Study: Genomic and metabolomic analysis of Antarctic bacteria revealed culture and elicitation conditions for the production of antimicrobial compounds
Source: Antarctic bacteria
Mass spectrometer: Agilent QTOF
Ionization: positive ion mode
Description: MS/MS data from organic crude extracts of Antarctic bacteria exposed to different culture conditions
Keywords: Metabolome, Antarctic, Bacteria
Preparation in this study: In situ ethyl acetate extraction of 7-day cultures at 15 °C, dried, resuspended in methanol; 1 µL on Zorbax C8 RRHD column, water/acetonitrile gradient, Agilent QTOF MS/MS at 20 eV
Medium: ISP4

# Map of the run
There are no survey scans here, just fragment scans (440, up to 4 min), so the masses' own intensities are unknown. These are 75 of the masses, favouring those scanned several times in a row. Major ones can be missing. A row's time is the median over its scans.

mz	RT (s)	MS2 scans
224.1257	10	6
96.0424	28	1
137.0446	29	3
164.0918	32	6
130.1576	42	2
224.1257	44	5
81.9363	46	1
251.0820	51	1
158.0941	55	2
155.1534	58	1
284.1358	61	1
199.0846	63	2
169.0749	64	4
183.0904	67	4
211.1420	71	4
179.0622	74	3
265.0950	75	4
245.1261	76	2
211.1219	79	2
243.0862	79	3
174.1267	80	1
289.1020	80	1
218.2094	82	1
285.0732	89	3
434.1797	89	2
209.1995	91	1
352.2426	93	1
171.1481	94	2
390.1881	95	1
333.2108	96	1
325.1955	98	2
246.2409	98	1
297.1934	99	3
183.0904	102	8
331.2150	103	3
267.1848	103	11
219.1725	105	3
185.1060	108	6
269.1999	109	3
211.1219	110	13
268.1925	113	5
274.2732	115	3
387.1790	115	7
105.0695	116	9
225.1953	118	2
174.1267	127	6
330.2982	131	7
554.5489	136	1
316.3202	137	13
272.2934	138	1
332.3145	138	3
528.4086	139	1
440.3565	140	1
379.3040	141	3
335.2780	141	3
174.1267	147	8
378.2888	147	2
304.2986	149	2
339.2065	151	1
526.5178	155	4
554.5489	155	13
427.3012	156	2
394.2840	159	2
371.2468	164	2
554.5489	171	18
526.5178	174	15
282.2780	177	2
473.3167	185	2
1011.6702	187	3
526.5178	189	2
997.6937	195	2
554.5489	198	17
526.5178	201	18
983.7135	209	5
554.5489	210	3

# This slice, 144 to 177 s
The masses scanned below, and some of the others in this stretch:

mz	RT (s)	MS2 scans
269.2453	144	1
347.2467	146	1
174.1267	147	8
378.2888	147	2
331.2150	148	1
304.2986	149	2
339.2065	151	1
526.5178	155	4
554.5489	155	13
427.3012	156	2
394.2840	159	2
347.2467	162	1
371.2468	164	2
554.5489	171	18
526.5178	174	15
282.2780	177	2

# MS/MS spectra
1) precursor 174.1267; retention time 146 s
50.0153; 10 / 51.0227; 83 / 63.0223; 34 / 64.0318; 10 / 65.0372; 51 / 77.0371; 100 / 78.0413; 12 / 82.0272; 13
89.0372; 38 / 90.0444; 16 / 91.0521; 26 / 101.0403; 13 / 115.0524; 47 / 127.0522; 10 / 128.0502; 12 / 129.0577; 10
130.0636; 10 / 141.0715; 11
Ion formula C12H16N+; adduct and structure open. Estimated probability 1.00.
Peak formulas, by exact mass:
- m/z 51.0227 C4H3+
- m/z 63.0223 C5H3+
- m/z 65.0372 C5H5+
- m/z 77.0371 C6H5+ (loss of C6H11N)
- m/z 89.0372 C7H5+ (loss of C5H11N)
- m/z 115.0524 C9H7+ (loss of C3H9N)
- m/z 130.0636 C9H8N+ (loss of C3H8)

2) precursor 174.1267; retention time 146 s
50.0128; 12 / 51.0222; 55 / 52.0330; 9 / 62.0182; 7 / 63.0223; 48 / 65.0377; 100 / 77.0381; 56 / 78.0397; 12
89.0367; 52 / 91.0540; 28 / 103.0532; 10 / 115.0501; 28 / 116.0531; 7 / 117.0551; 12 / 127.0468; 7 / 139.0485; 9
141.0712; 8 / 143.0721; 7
Ion formula C12H16N+; adduct and structure open. Estimated probability 1.00.
Peak formulas, by exact mass:
- m/z 51.0222 C4H3+
- m/z 63.0223 C5H3+
- m/z 65.0377 C5H5+
- m/z 77.0381 C6H5+ (loss of C6H11N)
- m/z 89.0367 C7H5+ (loss of C5H11N)
- m/z 91.0540 C7H7+ (loss of C5H9N)
- m/z 103.0532 C8H7+ (loss of C4H9N)

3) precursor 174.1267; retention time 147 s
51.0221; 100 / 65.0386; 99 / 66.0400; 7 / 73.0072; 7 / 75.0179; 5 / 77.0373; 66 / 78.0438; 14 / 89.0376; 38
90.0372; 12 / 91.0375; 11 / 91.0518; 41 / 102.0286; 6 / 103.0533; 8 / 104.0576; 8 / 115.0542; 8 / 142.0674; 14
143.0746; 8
Ion formula C12H16N+; adduct and structure open. Estimated probability 1.00.
Peak formulas, by exact mass:
- m/z 51.0221 C4H3+
- m/z 65.0386 C5H5+
- m/z 77.0373 C6H5+ (loss of C6H11N)
- m/z 89.0376 C7H5+ (loss of C5H11N)
- m/z 103.0533 C8H7+ (loss of C4H9N)
- m/z 115.0542 C9H7+ (loss of C3H9N)

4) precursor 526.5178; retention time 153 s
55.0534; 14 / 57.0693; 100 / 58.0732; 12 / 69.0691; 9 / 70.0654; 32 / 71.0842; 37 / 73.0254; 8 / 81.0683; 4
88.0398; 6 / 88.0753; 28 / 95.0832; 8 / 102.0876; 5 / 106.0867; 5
Ion formula C33H68NO3+; adduct and structure open. Estimated probability 0.96.
Peak formulas, by exact mass:
- m/z 55.0534 C4H7+
- m/z 57.0693 C4H9+
- m/z 69.0691 C5H9+
- m/z 71.0842 C5H11+
- m/z 81.0683 C6H9+

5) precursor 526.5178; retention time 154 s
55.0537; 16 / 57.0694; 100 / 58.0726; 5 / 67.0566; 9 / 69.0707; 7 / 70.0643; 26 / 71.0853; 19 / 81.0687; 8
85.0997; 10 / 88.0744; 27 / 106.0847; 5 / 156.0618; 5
Ion formula C33H68NO3+; adduct and structure open. Estimated probability 0.96.
Peak formulas, by exact mass:
- m/z 55.0537 C4H7+
- m/z 57.0694 C4H9+
- m/z 69.0707 C5H9+
- m/z 71.0853 C5H11+
- m/z 81.0687 C6H9+
- m/z 85.0997 C6H13+

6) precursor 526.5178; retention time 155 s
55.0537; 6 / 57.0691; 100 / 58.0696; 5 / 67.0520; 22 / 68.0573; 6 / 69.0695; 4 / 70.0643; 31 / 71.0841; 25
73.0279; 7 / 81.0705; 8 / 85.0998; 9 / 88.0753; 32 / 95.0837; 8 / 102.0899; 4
Ion formula C33H68NO3+; adduct and structure open. Estimated probability 0.96.
Peak formulas, by exact mass:
- m/z 55.0537 C4H7+
- m/z 57.0691 C4H9+
- m/z 69.0695 C5H9+
- m/z 71.0841 C5H11+
- m/z 73.0279 C3H5O2+
- m/z 81.0705 C6H9+
- m/z 85.0998 C6H13+
- m/z 95.0837 C7H11+

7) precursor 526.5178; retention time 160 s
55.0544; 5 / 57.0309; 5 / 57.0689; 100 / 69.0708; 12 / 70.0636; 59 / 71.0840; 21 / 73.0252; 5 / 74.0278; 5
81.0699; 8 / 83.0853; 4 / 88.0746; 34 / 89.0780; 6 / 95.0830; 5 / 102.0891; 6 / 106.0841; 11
Ion formula C33H68NO3+; adduct and structure open. Estimated probability 0.96.
Peak formulas, by exact mass:
- m/z 55.0544 C4H7+
- m/z 57.0689 C4H9+
- m/z 69.0708 C5H9+
- m/z 71.0840 C5H11+
- m/z 81.0699 C6H9+
- m/z 83.0853 C6H11+

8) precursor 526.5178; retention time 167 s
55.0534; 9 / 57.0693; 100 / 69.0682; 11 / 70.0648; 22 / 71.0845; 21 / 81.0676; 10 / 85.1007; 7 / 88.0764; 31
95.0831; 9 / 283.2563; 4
Ion formula C33H68NO3+; adduct and structure open. Estimated probability 0.96.
Peak formulas, by exact mass:
- m/z 55.0534 C4H7+
- m/z 57.0693 C4H9+
- m/z 69.0682 C5H9+
- m/z 71.0845 C5H11+
- m/z 85.1007 C6H13+

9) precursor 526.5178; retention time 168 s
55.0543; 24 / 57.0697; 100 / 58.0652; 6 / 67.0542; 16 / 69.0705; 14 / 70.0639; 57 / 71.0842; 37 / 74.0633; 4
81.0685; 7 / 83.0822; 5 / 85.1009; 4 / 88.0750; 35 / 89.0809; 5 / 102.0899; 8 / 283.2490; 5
Ion formula C33H68NO3+; adduct and structure open. Estimated probability 0.96.
Peak formulas, by exact mass:
- m/z 55.0543 C4H7+
- m/z 57.0697 C4H9+
- m/z 67.0542 C5H7+
- m/z 69.0705 C5H9+
- m/z 71.0842 C5H11+
- m/z 81.0685 C6H9+
- m/z 85.1009 C6H13+

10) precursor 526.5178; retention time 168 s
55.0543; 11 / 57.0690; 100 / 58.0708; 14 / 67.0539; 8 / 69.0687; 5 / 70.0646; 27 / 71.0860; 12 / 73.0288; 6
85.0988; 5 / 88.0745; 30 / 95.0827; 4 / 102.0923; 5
Ion formula C33H68NO3+; adduct and structure open. Estimated probability 0.96.
Peak formulas, by exact mass:
- m/z 55.0543 C4H7+
- m/z 57.0690 C4H9+
- m/z 67.0539 C5H7+
- m/z 69.0687 C5H9+
- m/z 71.0860 C5H11+
- m/z 73.0288 C3H5O2+

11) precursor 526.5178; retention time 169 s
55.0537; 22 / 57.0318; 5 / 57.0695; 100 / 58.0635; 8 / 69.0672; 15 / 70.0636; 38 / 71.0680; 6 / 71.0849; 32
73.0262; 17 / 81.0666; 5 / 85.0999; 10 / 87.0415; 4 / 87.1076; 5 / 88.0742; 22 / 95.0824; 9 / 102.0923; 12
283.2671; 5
Ion formula C33H68NO3+; adduct and structure open. Estimated probability 0.96.
Peak formulas, by exact mass:
- m/z 55.0537 C4H7+
- m/z 57.0318 C3H5O+
- m/z 57.0695 C4H9+
- m/z 71.0849 C5H11+
- m/z 85.0999 C6H13+

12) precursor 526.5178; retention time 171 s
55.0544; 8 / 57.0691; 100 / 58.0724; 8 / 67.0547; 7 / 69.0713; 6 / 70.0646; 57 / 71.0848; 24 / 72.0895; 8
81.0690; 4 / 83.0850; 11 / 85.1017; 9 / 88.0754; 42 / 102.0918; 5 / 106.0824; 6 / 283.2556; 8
Ion formula C33H68NO3+; adduct and structure open. Estimated probability 0.96.
Peak formulas, by exact mass:
- m/z 55.0544 C4H7+
- m/z 57.0691 C4H9+
- m/z 67.0547 C5H7+
- m/z 69.0713 C5H9+
- m/z 71.0848 C5H11+
- m/z 81.0690 C6H9+
- m/z 83.0850 C6H11+
- m/z 85.1017 C6H13+

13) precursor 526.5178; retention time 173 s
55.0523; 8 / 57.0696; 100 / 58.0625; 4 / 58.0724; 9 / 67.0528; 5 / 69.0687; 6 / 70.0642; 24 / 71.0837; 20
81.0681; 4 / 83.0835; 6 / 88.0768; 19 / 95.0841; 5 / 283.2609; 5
Ion formula C33H68NO3+; adduct and structure open. Estimated probability 0.96.
Peak formulas, by exact mass:
- m/z 57.0696 C4H9+
- m/z 67.0528 C5H7+
- m/z 69.0687 C5H9+
- m/z 71.0837 C5H11+
- m/z 81.0681 C6H9+
- m/z 95.0841 C7H11+
- m/z 283.2609 C18H35O2+

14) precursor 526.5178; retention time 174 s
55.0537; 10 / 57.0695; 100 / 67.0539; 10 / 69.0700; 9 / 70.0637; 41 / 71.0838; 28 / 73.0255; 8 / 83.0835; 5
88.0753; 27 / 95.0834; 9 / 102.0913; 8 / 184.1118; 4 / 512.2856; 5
Ion formula C33H68NO3+; adduct and structure open. Estimated probability 0.96.
Peak formulas, by exact mass:
- m/z 55.0537 C4H7+
- m/z 57.0695 C4H9+
- m/z 67.0539 C5H7+
- m/z 69.0700 C5H9+
- m/z 71.0838 C5H11+

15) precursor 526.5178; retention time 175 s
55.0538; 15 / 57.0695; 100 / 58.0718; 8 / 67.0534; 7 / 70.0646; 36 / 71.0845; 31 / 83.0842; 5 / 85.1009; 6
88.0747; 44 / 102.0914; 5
Ion formula C33H68NO3+; adduct and structure open. Estimated probability 0.96.
Peak formulas, by exact mass:
- m/z 55.0538 C4H7+
- m/z 57.0695 C4H9+
- m/z 67.0534 C5H7+
- m/z 71.0845 C5H11+
- m/z 83.0842 C6H11+
- m/z 85.1009 C6H13+

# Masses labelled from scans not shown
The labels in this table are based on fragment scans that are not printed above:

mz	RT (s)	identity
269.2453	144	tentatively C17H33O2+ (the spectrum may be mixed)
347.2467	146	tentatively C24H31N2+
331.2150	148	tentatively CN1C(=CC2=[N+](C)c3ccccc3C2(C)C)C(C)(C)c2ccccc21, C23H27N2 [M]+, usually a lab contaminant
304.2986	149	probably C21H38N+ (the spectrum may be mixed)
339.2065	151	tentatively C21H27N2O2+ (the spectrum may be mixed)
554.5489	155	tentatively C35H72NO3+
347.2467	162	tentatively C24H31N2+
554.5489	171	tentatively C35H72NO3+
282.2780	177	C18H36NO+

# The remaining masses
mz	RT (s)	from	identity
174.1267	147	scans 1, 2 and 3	C12H16N+
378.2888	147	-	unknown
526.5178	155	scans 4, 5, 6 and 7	C33H68NO3+
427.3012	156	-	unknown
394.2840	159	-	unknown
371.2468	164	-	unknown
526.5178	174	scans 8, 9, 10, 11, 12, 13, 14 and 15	C33H68NO3+